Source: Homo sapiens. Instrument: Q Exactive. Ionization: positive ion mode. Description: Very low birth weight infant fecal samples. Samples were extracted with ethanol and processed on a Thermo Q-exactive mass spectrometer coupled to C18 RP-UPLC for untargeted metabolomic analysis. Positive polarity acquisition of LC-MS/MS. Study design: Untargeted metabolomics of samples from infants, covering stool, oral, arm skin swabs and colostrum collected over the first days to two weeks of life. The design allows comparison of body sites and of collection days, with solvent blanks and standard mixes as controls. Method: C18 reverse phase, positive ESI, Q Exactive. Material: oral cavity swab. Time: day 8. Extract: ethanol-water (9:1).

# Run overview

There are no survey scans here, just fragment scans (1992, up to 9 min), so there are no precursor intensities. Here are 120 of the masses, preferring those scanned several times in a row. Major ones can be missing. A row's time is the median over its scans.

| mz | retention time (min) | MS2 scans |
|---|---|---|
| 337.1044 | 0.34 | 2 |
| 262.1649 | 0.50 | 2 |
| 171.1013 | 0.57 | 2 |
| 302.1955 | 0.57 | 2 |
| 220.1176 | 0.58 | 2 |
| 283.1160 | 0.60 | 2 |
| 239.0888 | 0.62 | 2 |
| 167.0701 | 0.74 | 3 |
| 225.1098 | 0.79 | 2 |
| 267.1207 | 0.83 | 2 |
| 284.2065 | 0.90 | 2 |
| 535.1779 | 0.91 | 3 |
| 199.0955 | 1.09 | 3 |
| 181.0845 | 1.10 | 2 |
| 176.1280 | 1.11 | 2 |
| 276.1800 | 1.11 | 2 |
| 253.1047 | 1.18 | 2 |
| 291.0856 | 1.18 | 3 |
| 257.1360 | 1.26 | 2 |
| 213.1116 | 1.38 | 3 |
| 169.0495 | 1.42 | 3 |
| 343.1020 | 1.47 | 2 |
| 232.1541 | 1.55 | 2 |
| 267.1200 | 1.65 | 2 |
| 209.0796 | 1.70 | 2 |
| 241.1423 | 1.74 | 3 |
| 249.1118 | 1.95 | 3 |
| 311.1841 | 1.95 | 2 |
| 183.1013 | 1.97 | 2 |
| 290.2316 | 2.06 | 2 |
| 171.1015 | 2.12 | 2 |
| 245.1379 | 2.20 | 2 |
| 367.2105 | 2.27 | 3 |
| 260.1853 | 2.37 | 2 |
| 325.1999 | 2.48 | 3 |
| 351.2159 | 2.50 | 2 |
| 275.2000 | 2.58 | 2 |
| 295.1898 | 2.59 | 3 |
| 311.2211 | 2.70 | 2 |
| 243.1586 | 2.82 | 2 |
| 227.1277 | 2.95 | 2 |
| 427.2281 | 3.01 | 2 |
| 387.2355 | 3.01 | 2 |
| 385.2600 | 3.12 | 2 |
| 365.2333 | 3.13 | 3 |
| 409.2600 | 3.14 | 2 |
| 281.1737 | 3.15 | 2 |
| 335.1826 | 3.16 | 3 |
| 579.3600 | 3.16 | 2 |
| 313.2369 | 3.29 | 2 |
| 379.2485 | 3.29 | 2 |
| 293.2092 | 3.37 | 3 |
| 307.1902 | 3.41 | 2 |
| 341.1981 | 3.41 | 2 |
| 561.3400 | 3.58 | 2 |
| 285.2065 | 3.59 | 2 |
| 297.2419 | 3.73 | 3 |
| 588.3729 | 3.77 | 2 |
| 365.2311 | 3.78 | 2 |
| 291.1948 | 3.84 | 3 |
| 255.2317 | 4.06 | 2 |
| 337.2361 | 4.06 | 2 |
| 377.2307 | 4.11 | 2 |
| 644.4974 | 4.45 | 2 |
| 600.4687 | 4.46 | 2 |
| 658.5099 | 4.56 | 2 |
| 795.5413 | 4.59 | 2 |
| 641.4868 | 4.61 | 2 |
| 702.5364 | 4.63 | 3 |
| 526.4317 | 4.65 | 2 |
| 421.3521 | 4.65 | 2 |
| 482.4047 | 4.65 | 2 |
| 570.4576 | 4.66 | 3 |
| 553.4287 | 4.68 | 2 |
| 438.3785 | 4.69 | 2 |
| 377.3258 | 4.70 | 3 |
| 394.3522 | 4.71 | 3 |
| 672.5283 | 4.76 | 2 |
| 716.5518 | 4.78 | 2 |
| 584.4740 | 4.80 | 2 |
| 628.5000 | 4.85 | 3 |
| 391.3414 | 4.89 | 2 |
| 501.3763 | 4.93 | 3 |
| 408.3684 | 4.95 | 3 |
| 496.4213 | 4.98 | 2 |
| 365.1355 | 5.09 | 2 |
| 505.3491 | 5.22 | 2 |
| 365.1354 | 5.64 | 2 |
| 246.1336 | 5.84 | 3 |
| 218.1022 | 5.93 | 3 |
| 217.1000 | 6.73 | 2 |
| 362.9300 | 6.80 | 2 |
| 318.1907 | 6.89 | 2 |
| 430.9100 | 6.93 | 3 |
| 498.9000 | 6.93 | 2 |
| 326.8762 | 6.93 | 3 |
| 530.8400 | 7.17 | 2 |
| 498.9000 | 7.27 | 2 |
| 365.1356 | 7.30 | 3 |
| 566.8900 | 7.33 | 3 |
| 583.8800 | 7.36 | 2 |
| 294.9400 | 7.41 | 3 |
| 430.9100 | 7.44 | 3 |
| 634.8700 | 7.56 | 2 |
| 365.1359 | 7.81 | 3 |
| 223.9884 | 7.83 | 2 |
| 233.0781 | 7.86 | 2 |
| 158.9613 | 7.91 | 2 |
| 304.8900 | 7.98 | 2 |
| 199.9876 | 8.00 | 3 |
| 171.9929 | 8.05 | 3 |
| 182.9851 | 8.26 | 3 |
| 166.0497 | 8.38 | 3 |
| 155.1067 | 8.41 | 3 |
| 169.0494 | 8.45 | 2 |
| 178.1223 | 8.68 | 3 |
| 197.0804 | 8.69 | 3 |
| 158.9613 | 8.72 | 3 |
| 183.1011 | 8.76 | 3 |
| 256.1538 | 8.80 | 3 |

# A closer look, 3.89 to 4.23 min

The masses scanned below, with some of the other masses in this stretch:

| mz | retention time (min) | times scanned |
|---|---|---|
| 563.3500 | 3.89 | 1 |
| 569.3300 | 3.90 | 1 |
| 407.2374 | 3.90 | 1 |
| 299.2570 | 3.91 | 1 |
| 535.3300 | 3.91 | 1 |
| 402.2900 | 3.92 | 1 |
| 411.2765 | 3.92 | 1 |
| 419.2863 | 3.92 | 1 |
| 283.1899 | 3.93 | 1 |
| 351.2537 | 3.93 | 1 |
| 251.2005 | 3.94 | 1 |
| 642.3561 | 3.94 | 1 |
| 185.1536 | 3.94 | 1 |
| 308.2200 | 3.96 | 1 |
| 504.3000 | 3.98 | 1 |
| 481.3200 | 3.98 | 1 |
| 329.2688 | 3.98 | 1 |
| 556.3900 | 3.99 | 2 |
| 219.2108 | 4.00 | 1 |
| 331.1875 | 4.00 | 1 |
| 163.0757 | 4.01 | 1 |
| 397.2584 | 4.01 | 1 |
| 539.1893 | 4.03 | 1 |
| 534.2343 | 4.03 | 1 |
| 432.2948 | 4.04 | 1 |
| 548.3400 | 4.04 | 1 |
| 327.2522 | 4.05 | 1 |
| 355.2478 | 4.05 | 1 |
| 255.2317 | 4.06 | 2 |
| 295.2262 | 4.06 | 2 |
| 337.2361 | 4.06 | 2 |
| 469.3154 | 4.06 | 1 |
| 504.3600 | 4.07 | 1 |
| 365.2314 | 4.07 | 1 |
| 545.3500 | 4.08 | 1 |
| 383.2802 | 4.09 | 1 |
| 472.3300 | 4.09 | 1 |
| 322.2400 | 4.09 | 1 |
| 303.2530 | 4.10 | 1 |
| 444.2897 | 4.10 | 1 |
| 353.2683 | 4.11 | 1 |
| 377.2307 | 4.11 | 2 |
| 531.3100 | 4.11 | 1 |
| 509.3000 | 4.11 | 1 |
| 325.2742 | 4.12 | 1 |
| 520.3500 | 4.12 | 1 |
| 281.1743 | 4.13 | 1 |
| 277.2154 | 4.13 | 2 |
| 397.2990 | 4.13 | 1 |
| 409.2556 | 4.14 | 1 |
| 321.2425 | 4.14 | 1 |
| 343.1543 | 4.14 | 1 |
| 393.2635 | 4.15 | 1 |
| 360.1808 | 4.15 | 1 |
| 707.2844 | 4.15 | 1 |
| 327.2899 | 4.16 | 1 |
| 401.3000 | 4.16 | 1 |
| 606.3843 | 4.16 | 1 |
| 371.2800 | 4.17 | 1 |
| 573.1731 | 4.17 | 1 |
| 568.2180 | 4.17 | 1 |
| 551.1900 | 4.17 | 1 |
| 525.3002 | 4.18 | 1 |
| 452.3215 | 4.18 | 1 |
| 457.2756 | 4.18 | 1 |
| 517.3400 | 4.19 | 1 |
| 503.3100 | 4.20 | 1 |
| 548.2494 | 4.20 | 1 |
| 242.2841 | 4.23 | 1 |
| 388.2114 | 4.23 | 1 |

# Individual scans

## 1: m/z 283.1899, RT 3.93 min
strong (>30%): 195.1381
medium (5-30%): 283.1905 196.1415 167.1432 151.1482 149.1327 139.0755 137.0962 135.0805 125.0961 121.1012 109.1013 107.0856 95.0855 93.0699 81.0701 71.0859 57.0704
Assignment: Ion formula C16H27O4+; adduct and structure open. (p = 0.99).
Annotated peaks:
57.0704 C4H9+
71.0859 C5H11+
81.0701 C6H9+
93.0699 C7H9+ (C9H18O4 lost)
95.0855 C7H11+ (C9H16O4 lost)
107.0856 C8H11+ (C8H16O4 lost)
109.1013 C8H13+ (C8H14O4 lost)
137.0962 C9H13O+ (C7H14O3 lost)
139.0755 C8H11O2+ (C8H16O2 lost)
149.1327 C11H17+ (C5H10O4 lost)
151.1482 C11H19+ (C5H8O4 lost)
167.1432 C11H19O+ (C5H8O3 lost)
195.1381 C12H19O2+ (C4H8O2 lost)
283.1905 precursor

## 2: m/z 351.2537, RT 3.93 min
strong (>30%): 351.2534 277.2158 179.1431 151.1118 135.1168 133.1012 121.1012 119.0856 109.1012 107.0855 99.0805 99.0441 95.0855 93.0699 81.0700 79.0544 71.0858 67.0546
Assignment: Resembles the [M+H]+ spectrum of FA 18:3;O (m/z 295.2268); the precursor differs by +C3H4O. Formula C21H34O4, [M+H]+. The scaffold is a hypothesis.
Annotated peaks:
67.0546 C5H7+
71.0858 C5H11+
79.0544 C6H7+
81.0700 C6H9+
93.0699 C7H9+
95.0855 C7H11+
99.0805 C6H11O+
107.0855 C8H11+
109.1012 C8H13+
119.0856 C9H11+
135.1168 C10H15+
151.1118 C10H15O+
179.1431 C12H19O+ (C9H16O3 lost)
277.2158 C18H29O2+ (C3H6O2 lost)
351.2534 precursor

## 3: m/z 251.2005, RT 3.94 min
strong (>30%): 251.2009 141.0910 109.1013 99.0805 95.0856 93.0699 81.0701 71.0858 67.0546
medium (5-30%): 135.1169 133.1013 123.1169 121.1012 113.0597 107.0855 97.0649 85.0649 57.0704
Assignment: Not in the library, but it fragments like b-Caryophyllene oxide (C=C1CCC2OC2(C)CCC2C1CC2(C)C) offset by +30.0106 = +CH2O. Formula C16H26O2, [M+H]+. Treat the relationship as a lead only.
Annotated peaks:
57.0704 C4H9+ (C12H18O2 lost)
67.0546 C5H7+ (C11H20O2 lost)
81.0701 C6H9+ (C10H18O2 lost)
85.0649 C5H9O+ (C11H18O lost)
93.0699 C7H9+ (C9H18O2 lost)
95.0856 C7H11+ (C9H16O2 lost)
97.0649 C6H9O+ (C10H18O lost)
99.0805 C6H11O+ (C10H16O lost)
107.0855 C8H11+ (C8H16O2 lost)
109.1013 C8H13+ (C8H14O2 lost)
113.0597 C6H9O2+ (C10H18 lost)
123.1169 C9H15+ (C7H12O2 lost)
135.1169 C10H15+ (C6H12O2 lost)
141.0910 C8H13O2+ (C8H14 lost)
251.2009 precursor

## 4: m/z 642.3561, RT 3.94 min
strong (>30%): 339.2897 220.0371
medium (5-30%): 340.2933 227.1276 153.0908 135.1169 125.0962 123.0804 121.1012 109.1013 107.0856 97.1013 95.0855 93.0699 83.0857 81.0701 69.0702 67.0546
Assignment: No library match. No confident formula. Small ions: 135.1169 C10H15+, 109.1013 C8H13+, 107.0856 C8H11+, 97.1013 C7H13+, 95.0855 C7H11+, 93.0699 C7H9+, 83.0857 C6H11+, 81.0701 C6H9+, 69.0702 C5H9+, 67.0546 C5H7+.

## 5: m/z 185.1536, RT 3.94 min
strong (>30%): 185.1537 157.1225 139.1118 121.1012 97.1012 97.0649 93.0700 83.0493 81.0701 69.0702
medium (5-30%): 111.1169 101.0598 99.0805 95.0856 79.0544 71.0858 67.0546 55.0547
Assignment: Ion formula C11H21O2+; adduct and structure open. (p = 0.99).
Annotated peaks:
55.0547 C4H7+ (C7H14O2 lost)
67.0546 C5H7+ (C6H14O2 lost)
69.0702 C5H9+ (C6H12O2 lost)
71.0858 C5H11+ (C6H10O2 lost)
79.0544 C6H7+
81.0701 C6H9+ (C5H12O2 lost)
83.0493 C5H7O+ (C6H14O lost)
93.0700 C7H9+
95.0856 C7H11+ (C4H10O2 lost)
97.0649 C6H9O+ (C5H12O lost)
97.1012 C7H13+ (C4H8O2 lost)
99.0805 C6H11O+ (C5H10O lost)
101.0598 C5H9O2+ (C6H12 lost)
111.1169 C8H15+ (C3H6O2 lost)
139.1118 C9H15O+ (C2H6O lost)
157.1225 C9H17O2+ (C2H4 lost)
185.1537 precursor

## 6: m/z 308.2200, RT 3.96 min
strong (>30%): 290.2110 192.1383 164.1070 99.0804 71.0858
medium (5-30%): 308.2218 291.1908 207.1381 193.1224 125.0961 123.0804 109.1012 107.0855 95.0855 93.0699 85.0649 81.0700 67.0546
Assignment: Ion formula C18H30NO3+; adduct and structure open. (p = 0.99).
Annotated peaks:
67.0546 C5H7+
71.0858 C5H11+
81.0700 C6H9+
85.0649 C5H9O+
93.0699 C7H9+
95.0855 C7H11+
99.0804 C6H11O+
107.0855 C8H11+
109.1012 C8H13+ (C10H17NO3 lost)
164.1070 C10H14NO+ (C8H16O2 lost)
192.1383 C12H18NO+ (C6H12O2 lost)
193.1224 C12H17O2+ (C6H13NO lost)
207.1381 C13H19O2+ (C5H11NO lost)
290.2110 C18H28NO2+ (H2O lost)
308.2218 precursor

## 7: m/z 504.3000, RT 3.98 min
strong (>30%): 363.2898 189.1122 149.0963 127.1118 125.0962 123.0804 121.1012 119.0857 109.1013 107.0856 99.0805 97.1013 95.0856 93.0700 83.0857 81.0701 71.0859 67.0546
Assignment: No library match. Ranked ion formulas (unconfirmed): C25H48NO5P2+, score 0.16; C25H46NO7S+, score 0.13. Small ions: 119.0857 C9H11+, 109.1013 C8H13+, 107.0856 C8H11+, 97.1013 C7H13+, 95.0856 C7H11+, 93.0700 C7H9+, 83.0857 C6H11+, 81.0701 C6H9+, 71.0859 C5H11+, 67.0546 C5H7+.

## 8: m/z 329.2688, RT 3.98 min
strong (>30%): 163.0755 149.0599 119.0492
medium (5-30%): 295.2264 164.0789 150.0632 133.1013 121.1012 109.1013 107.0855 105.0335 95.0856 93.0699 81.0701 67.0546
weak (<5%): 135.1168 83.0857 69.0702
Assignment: Ion formula probably C19H37O4+. This spectrum alone may not be enough to confirm it.

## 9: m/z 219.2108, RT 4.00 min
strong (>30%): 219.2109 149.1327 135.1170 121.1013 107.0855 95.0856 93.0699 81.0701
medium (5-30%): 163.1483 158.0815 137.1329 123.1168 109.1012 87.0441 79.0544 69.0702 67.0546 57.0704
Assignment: Ion formula C16H27+; adduct and structure open. (p = 1.00).
Annotated peaks:
57.0704 C4H9+ (C12H18 lost)
67.0546 C5H7+ (C11H20 lost)
69.0702 C5H9+ (C11H18 lost)
79.0544 C6H7+ (C10H20 lost)
81.0701 C6H9+ (C10H18 lost)
93.0699 C7H9+ (C9H18 lost)
95.0856 C7H11+ (C9H16 lost)
107.0855 C8H11+ (C8H16 lost)
109.1012 C8H13+ (C8H14 lost)
123.1168 C9H15+ (C7H12 lost)
135.1170 C10H15+ (C6H12 lost)
137.1329 C10H17+ (C6H10 lost)
149.1327 C11H17+ (C5H10 lost)
163.1483 C12H19+ (C4H8 lost)
219.2109 precursor

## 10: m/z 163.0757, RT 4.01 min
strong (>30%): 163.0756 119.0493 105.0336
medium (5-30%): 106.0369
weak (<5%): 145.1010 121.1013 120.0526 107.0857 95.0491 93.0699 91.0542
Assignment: Ion formula C10H11O2+; adduct and structure open. (p = 1.00).
Annotated peaks:
105.0336 C7H5O+ (C3H6O lost)
119.0493 C8H7O+ (C2H4O lost)
163.0756 precursor

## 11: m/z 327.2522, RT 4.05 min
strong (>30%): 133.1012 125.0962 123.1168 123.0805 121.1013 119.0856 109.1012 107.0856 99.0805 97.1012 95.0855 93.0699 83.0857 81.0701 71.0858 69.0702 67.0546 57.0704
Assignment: Ion C19H35O4+, likely [M+H]+ of C19H34O4; structure open. (p = 0.78).
Annotated peaks:
57.0704 C4H9+
67.0546 C5H7+
69.0702 C5H9+
71.0858 C5H11+
81.0701 C6H9+
83.0857 C6H11+
93.0699 C7H9+
95.0855 C7H11+
97.1012 C7H13+
99.0805 C6H11O+
107.0856 C8H11+
109.1012 C8H13+
119.0856 C9H11+
123.1168 C9H15+

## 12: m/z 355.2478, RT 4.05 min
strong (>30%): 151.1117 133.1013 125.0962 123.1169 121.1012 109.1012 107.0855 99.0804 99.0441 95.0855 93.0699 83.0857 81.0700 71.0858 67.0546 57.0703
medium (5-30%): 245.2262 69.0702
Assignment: Ion C20H35O5+, likely [M+H]+ of C20H34O5; structure open. (p = 0.80).
Annotated peaks:
57.0703 C4H9+
67.0546 C5H7+
69.0702 C5H9+
71.0858 C5H11+
81.0700 C6H9+
83.0857 C6H11+
93.0699 C7H9+
95.0855 C7H11+
99.0441 C5H7O2+
99.0804 C6H11O+
107.0855 C8H11+
109.1012 C8H13+
123.1169 C9H15+
151.1117 C10H15O+
245.2262 C18H29+ (C2H6O5 lost)

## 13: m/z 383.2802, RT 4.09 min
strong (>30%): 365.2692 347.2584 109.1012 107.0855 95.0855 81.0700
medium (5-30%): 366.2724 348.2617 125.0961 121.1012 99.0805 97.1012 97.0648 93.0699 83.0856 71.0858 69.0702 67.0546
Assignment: Ion formula probably C22H39O5+. (p = 0.78).
Annotated peaks:
67.0546 C5H7+
69.0702 C5H9+
71.0858 C5H11+
81.0700 C6H9+
83.0856 C6H11+
93.0699 C7H9+
95.0855 C7H11+
97.0648 C6H9O+
97.1012 C7H13+
99.0805 C6H11O+
107.0855 C8H11+
109.1012 C8H13+
347.2584 C22H35O3+ (2 H2O lost)
365.2692 C22H37O4+ (H2O lost)

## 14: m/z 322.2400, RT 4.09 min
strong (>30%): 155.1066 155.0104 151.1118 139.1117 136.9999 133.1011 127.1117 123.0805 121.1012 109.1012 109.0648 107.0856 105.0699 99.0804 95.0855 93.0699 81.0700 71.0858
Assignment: Ion formula C19H32NO3+; adduct and structure open. (p = 0.98).
Annotated peaks:
71.0858 C5H11+
81.0700 C6H9+
93.0699 C7H9+
95.0855 C7H11+
99.0804 C6H11O+
105.0699 C8H9+
107.0856 C8H11+
109.0648 C7H9O+
109.1012 C8H13+
127.1117 C8H15O+ (C11H17NO2 lost)
139.1117 C9H15O+ (C10H17NO2 lost)
151.1118 C10H15O+ (C9H17NO2 lost)
155.1066 C9H15O2+ (C10H17NO lost)

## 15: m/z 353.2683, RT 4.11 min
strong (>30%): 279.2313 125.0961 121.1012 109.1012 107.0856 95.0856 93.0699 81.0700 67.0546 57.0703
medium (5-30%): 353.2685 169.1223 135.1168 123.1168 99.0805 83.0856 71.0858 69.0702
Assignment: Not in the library, but it fragments like FA 18:3;O offset by +58.0419 = +C3H6O. Ion C21H37O4+, neutral C21H36O4. The formula is firmer than the structure.
Annotated peaks:
57.0703 C4H9+
67.0546 C5H7+
69.0702 C5H9+
71.0858 C5H11+
81.0700 C6H9+
83.0856 C6H11+
93.0699 C7H9+
95.0856 C7H11+
99.0805 C6H11O+
107.0856 C8H11+
109.1012 C8H13+
123.1168 C9H15+
135.1168 C10H15+
353.2685 precursor

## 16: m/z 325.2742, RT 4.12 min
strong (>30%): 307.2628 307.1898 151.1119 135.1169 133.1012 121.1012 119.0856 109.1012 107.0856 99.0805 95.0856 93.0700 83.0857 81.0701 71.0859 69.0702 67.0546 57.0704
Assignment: Level 3: related to FA 18:2, with +C2H4O (+44.0262 Da). That gives C20H36O3 ([M+H]+). Treat the relationship as a lead only.
Annotated peaks:
57.0704 C4H9+
67.0546 C5H7+
69.0702 C5H9+
71.0859 C5H11+
81.0701 C6H9+
83.0857 C6H11+
93.0700 C7H9+
95.0856 C7H11+
99.0805 C6H11O+
107.0856 C8H11+
109.1012 C8H13+
119.0856 C9H11+
135.1169 C10H15+ (C10H22O3 lost)
151.1119 C10H15O+ (C10H22O2 lost)

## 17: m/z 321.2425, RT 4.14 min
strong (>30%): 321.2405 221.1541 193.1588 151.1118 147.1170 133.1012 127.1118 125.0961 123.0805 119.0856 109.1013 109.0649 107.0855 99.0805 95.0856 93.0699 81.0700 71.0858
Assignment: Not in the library, but it fragments like FA 18:4 offset by +44.0262 = +C2H4O. Likely C20H32O3, observed as [M+H]+. The link is tentative.
Annotated peaks:
71.0858 C5H11+
81.0700 C6H9+
93.0699 C7H9+
95.0856 C7H11+
99.0805 C6H11O+
107.0855 C8H11+
109.0649 C7H9O+
109.1013 C8H13+
119.0856 C9H11+
127.1118 C8H15O+ (C12H18O2 lost)
147.1170 C11H15+ (C9H18O3 lost)
151.1118 C10H15O+ (C10H18O2 lost)
193.1588 C13H21O+ (C7H12O2 lost)
321.2405 precursor

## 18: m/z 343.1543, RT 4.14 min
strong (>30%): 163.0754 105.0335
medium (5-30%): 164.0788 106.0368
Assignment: [M+H]+ of C20H22O5; best candidate, uncertain: Di(propylene glycol) dibenzoate, CC(COCC(C)OC(=O)c1ccccc1)OC(=O)c1ccccc1. (p = 0.61). Likely class: Benzene and substituted derivatives.
Annotated peaks:
105.0335 C7H5O+
163.0754 C10H11O2+ (C10H12O3 lost)
Structure candidates for C20H22O5 [M+H]+, most likely first:
61% Di(propylene glycol) dibenzoate, CC(COCC(C)OC(=O)c1ccccc1)OC(=O)c1ccccc1
11% 2-(2-benzoyloxypropoxy)propyl benzoate, CC(COC(=O)c1ccccc1)OCC(C)OC(=O)c1ccccc1
10% 3-(3-benzoyloxypropoxy)propyl benzoate, O=C(OCCCOCCCOC(=O)c1ccccc1)c1ccccc1
9% 2-(1-benzoyloxypropan-2-yloxy)propyl benzoate, CC(COC(=O)c1ccccc1)OC(C)COC(=O)c1ccccc1
9% none of these

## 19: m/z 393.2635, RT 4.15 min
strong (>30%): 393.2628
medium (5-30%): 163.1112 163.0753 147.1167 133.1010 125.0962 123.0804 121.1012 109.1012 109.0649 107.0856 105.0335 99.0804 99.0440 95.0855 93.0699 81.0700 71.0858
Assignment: Ion formula probably C23H37O5+. A better scan would help confirm this. (p = 0.86).
Annotated peaks:
71.0858 C5H11+
81.0700 C6H9+
93.0699 C7H9+
95.0855 C7H11+
99.0440 C5H7O2+
99.0804 C6H11O+
105.0335 C7H5O+
107.0856 C8H11+
109.0649 C7H9O+
109.1012 C8H13+
147.1167 C11H15+
163.0753 C10H11O2+
163.1112 C11H15O+
393.2628 precursor

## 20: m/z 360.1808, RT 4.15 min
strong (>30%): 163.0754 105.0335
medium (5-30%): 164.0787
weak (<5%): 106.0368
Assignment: [M+NH4]+ of C20H22O5; best candidate, uncertain: Di(propylene glycol) dibenzoate, CC(COCC(C)OC(=O)c1ccccc1)OC(=O)c1ccccc1. (p = 0.63). Likely class: Benzene and substituted derivatives.
Annotated peaks:
105.0335 C7H5O+
163.0754 C10H11O2+ (C10H15NO3 lost)
Structure candidates for C20H22O5 [M+NH4]+, most likely first:
63% Di(propylene glycol) dibenzoate, CC(COCC(C)OC(=O)c1ccccc1)OC(=O)c1ccccc1
14% 2-(2-benzoyloxypropoxy)propyl benzoate, CC(COC(=O)c1ccccc1)OCC(C)OC(=O)c1ccccc1
6% 2-(1-benzoyloxypropan-2-yloxy)propyl benzoate, CC(COC(=O)c1ccccc1)OC(C)COC(=O)c1ccccc1
4% 3-(3-benzoyloxypropoxy)propyl benzoate, O=C(OCCCOCCCOC(=O)c1ccccc1)c1ccccc1
13% none of these

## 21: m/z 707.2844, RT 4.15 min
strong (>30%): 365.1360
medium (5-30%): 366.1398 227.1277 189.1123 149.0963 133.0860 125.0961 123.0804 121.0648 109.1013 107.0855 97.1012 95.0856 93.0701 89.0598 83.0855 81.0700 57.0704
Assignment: Comes out with scan 18, and the two masses fit one molecule, C20H22O5, as [M+H]+ there and [2M+Na]+ here. Going by this scan only: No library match. No confident formula. Small ions: 109.1013 C8H13+, 107.0855 C8H11+, 97.1012 C7H13+, 95.0856 C7H11+, 93.0701 C7H9+, 89.0598 C4H9O2+, 83.0855 C6H11+, 81.0700 C6H9+, 57.0704 C4H9+. Commonly read as 89.0598 (polyethylene glycol unit), though other structures fit.

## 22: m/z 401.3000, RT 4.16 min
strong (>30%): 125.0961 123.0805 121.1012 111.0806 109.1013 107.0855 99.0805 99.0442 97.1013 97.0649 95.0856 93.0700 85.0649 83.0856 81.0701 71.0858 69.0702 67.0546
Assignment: Ion C21H41N2O5+, likely [M+H]+ of C21H40N2O5; structure open. (p = 0.89). Likely class: Carboxylic acids and derivatives. A better scan would help confirm this.
Annotated peaks:
67.0546 C5H7+
69.0702 C5H9+
71.0858 C5H11+
81.0701 C6H9+
83.0856 C6H11+
85.0649 C5H9O+
93.0700 C7H9+
95.0856 C7H11+
97.0649 C6H9O+
97.1013 C7H13+
99.0442 C5H7O2+
99.0805 C6H11O+
107.0855 C8H11+
109.1013 C8H13+
111.0806 C7H11O+

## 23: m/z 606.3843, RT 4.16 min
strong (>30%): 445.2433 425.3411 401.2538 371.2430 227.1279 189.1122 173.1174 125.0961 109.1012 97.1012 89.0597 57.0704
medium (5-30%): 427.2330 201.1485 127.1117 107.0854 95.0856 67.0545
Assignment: Ion formula probably C30H56NO11+. Another ion of the same compound would help confirm this. (p = 0.67).
Annotated peaks:
57.0704 C4H9+
67.0545 C5H7+
89.0597 C4H9O2+
95.0856 C7H11+
97.1012 C7H13+
107.0854 C8H11+
109.1012 C8H13+
127.1117 C8H15O+
173.1174 C9H17O3+
189.1122 C9H17O4+
201.1485 C11H21O3+
227.1279 C12H19O4+
371.2430 C20H35O6+
401.2538 C21H37O7+
425.3411 C29H45O2+
445.2433 C22H37O9+ (C8H19NO2 lost)

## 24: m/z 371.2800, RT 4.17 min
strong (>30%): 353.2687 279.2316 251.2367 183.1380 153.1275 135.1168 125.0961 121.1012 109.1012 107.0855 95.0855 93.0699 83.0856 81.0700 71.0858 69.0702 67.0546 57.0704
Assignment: Tentatively the lipid MG 18:2;O (C21H38O5, [M+H]+). (p = 0.55).
Annotated peaks:
57.0704 C4H9+
67.0546 C5H7+
69.0702 C5H9+
71.0858 C5H11+
81.0700 C6H9+
83.0856 C6H11+
93.0699 C7H9+
95.0855 C7H11+
107.0855 C8H11+
109.1012 C8H13+
135.1168 C10H15+
153.1275 C10H17O+
183.1380 C11H19O2+ (C10H20O3 lost)
251.2367 C17H31O+ (C4H8O4 lost)
279.2316 C18H31O2+ (C3H8O3 lost)
353.2687 C21H37O4+ (H2O lost)

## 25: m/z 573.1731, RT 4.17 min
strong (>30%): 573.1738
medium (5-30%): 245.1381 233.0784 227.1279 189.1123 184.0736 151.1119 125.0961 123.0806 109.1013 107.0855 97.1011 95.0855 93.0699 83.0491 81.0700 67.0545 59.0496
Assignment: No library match. Ranked ion formulas (unconfirmed): C25H34O13P+, score 0.18. Small ions: 109.1013 C8H13+, 107.0855 C8H11+, 97.1011 C7H13+, 95.0855 C7H11+, 93.0699 C7H9+, 81.0700 C6H9+, 67.0545 C5H7+, 59.0496 C3H7O+.

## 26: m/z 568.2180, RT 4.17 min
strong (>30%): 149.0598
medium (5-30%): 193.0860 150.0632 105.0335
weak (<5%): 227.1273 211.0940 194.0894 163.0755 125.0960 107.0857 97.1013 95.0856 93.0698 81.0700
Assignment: Ion C30H34NO10+, likely [M+NH4]+ of C30H30O10; structure open. (p = 0.89).
Annotated peaks:
105.0335 C7H5O+
149.0598 C9H9O2+
193.0860 C11H13O3+
Structure candidates for C30H30O10 [M+NH4]+, most likely first:
18% O=C(OCCOCCOC(=O)c1ccccc1C(=O)OCCOCCOC(=O)c1ccccc1)c1ccccc1 (in silico)
82% none of these

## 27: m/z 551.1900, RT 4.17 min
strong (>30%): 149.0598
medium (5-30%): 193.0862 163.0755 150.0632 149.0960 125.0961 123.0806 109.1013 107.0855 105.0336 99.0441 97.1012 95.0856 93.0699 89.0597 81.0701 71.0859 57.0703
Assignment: Appears at about the same time as scan 26, and together they fit one molecule, C30H30O10, as [M+NH4]+ there and [M+H]+ here. The ion is then C30H31O10+.
Annotated peaks:
57.0703 C4H9+
71.0859 C5H11+
81.0701 C6H9+
89.0597 C4H9O2+
93.0699 C7H9+
95.0856 C7H11+
97.1012 C7H13+
99.0441 C5H7O2+
105.0336 C7H5O+
107.0855 C8H11+
109.1013 C8H13+
149.0598 C9H9O2+
163.0755 C10H11O2+
193.0862 C11H13O3+

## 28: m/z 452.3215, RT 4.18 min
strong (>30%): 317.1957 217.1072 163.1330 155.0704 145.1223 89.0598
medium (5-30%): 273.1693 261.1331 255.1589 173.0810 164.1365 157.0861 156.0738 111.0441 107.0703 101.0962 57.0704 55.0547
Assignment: [M+NH4]+ of C22H42O8; best candidate, uncertain: Bis[2-(2-butoxyethoxy)ethyl] hexandioate, CCCCOCCOCCOC(=O)CCCCC(=O)OCCOCCOCCCC. (p = 0.70).
Annotated peaks:
55.0547 C4H7+
57.0704 C4H9+
89.0598 C4H9O2+
101.0962 C6H13O+
107.0703 C4H11O3+
111.0441 C6H7O2+
145.1223 C8H17O2+
155.0704 C8H11O3+
157.0861 C8H13O3+
163.1330 C8H19O3+
173.0810 C8H13O4+
217.1072 C10H17O5+
Structure candidates for C22H42O8 [M+NH4]+, most likely first:
70% Bis[2-(2-butoxyethoxy)ethyl] hexandioate, CCCCOCCOCCOC(=O)CCCCC(=O)OCCOCCOCCCC
3% bis[2-(2-butoxyethoxy)ethyl] 2-propylpropanedioate, CCCCOCCOCCOC(=O)C(CCC)C(=O)OCCOCCOCCCC
27% none of these

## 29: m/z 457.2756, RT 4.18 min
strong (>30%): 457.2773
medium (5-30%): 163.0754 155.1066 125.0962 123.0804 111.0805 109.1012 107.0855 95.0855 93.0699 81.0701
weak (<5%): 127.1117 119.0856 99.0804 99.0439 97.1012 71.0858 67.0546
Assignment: Elutes with scan 28, and the two masses fit one molecule, C22H42O8, as [M+NH4]+ there and [M+Na]+ here. [M+Na]+ of C22H42O8; a weak lead is Bis[2-(2-butoxyethoxy)ethyl] hexandioate, CCCCOCCOCCOC(=O)CCCCC(=O)OCCOCCOCCCC or something close to it. Another ion of the same compound would help confirm this. (p = 0.62).
Annotated peaks:
67.0546 C5H7+
71.0858 C5H11+
81.0701 C6H9+
93.0699 C7H9+
95.0855 C7H11+
97.1012 C7H13+
99.0439 C5H7O2+
99.0804 C6H11O+
107.0855 C8H11+
109.1012 C8H13+
111.0805 C7H11O+
119.0856 C9H11+
127.1117 C8H15O+
155.1066 C9H15O2+
163.0754 C10H11O2+
457.2773 precursor

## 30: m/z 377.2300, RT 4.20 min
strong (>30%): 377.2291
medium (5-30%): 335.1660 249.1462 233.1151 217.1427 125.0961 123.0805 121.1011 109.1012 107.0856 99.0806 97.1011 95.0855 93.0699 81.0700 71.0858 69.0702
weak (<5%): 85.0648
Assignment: Appears at about the same time as scan 12, and together they fit one molecule, C20H34O5, as [M+H]+ there and [M+Na]+ here. So this ion is probably C20H34NaO5+.
Annotated peaks:
69.0702 C5H9+
71.0858 C5H11+
81.0700 C6H9+
85.0648 C5H9O+
93.0699 C7H9+
95.0855 C7H11+
97.1011 C7H13+
99.0806 C6H11O+
107.0856 C8H11+
109.1012 C8H13+
217.1427 C11H21O4+ (C9H13NaO lost)
233.1151 C12H18NaO3+ (C8H16O2 lost)
249.1462 C13H22NaO3+ (C7H12O2 lost)
377.2291 precursor

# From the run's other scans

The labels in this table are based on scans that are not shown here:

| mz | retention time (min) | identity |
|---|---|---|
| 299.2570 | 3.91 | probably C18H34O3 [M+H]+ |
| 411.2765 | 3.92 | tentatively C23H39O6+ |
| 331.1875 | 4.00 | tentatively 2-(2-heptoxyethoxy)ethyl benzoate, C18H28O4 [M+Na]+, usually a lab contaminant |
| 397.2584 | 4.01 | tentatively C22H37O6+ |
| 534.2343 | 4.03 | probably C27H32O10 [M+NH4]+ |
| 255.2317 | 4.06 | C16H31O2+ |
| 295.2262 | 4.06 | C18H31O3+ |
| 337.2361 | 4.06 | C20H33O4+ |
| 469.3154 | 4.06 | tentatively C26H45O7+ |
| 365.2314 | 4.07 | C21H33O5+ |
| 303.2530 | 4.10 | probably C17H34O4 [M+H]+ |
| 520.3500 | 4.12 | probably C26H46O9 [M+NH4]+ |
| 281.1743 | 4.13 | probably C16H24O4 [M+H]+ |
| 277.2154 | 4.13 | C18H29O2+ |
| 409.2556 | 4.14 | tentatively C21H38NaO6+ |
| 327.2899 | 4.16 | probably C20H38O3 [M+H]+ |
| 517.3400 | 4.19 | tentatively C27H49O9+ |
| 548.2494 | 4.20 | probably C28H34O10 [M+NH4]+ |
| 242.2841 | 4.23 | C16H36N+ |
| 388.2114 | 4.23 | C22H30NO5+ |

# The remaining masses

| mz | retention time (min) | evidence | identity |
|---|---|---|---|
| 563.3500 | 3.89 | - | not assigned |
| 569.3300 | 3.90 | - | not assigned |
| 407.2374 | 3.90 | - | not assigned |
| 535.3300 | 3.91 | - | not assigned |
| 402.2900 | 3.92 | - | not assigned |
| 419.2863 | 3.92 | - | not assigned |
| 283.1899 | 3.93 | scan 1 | C16H27O4+ |
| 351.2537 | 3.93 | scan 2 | probably C21H34O4 [M+H]+ |
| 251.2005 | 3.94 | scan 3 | probably C16H26O2 [M+H]+ |
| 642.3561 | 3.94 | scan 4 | not assigned |
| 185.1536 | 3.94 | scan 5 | C11H21O2+ |
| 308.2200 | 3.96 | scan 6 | C18H30NO3+ |
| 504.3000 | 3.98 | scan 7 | not assigned |
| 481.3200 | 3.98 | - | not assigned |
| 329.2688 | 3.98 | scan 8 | tentatively C19H37O4+ |
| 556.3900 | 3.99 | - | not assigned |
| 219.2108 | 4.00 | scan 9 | C16H27+ |
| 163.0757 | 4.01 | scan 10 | C10H11O2+ |
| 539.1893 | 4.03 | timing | probably [M+Na]+ of the molecule that gives 534.2343 (C27H32O10) |
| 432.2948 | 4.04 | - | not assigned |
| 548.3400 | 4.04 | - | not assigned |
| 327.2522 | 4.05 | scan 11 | probably C19H34O4 [M+H]+ |
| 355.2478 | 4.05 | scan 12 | probably C20H34O5 [M+H]+ |
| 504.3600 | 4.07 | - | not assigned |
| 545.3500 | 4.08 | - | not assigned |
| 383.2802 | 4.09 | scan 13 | tentatively C22H39O5+ |
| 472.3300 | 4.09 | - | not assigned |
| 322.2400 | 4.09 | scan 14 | C19H32NO3+ |
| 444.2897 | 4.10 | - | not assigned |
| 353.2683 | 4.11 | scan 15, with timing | probably [M+H-H2O]+ of the molecule that gives 371.2800 (tentatively MG 18:2;O) |
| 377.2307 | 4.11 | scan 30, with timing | probably [M+Na]+ of the molecule that gives 355.2478 (C20H34O5) |
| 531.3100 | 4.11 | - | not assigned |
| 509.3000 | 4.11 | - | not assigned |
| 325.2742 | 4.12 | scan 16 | probably C20H36O3 [M+H]+ |
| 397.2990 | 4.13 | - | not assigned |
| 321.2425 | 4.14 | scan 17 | probably C20H32O3 [M+H]+ |
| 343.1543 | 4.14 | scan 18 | tentatively Di(propylene glycol) dibenzoate, C20H22O5 [M+H]+, usually a lab contaminant |
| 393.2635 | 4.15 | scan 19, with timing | tentatively C23H37O5+, though it may just be [M+Na]+ of the molecule that gives 371.2800 (tentatively MG 18:2;O) |
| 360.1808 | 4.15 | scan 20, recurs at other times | tentatively Di(propylene glycol) dibenzoate, C20H22O5 [M+NH4]+, usually a lab contaminant (perhaps background, or a peak's tail) |
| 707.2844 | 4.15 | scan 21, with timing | probably [2M+Na]+ of the molecule that gives 343.1543 (tentatively Di(propylene glycol) dibenzoate), usually a lab contaminant |
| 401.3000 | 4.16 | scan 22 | probably C21H40N2O5 [M+H]+ |
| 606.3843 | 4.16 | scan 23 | tentatively C30H56NO11+ |
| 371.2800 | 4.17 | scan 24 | tentatively MG 18:2;O, C21H38O5 [M+H]+ |
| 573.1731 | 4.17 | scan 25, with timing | probably [M+Na]+ of the molecule that gives 568.2180 (C30H30O10) |
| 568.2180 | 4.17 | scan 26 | probably C30H30O10 [M+NH4]+ |
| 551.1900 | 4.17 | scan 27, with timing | probably [M+H]+ of the molecule that gives 568.2180 (C30H30O10) |
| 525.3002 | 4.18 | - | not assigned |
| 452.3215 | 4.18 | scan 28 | tentatively Bis[2-(2-butoxyethoxy)ethyl] hexandioate, C22H42O8 [M+NH4]+, usually a lab contaminant |
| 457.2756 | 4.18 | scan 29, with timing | probably [M+Na]+ of the molecule that gives 452.3215 (tentatively Bis[2-(2-butoxyethoxy)ethyl] hexandioate), usually a lab contaminant |
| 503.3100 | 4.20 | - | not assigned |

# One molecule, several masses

- At 4.03 min, 2 masses probably come from one molecule, C27H32O10: 534.2343 [M+NH4]+ and 539.1893 [M+Na]+.
- At 4.05 min, 2 masses probably come from one molecule, C20H34O5: 355.2478 [M+H]+ and 377.2307 [M+Na]+.
- At 4.14 min, 2 masses probably come from one molecule, tentatively Di(propylene glycol) dibenzoate (C20H22O5), usually a lab contaminant: 343.1543 [M+H]+ and 707.2844 [2M+Na]+.
- At 4.17 min, 2 masses probably come from one molecule, tentatively MG 18:2;O (C21H38O5): 371.2800 [M+H]+ and 353.2683 [M+H-H2O]+.
- At 4.17 min, 3 masses probably come from one molecule, C30H30O10: 568.2180 [M+NH4]+, 551.1900 [M+H]+ and 573.1731 [M+Na]+.
- At 4.18 min, 2 masses probably come from one molecule, tentatively Bis[2-(2-butoxyethoxy)ethyl] hexandioate (C22H42O8), usually a lab contaminant: 452.3215 [M+NH4]+ and 457.2756 [M+Na]+.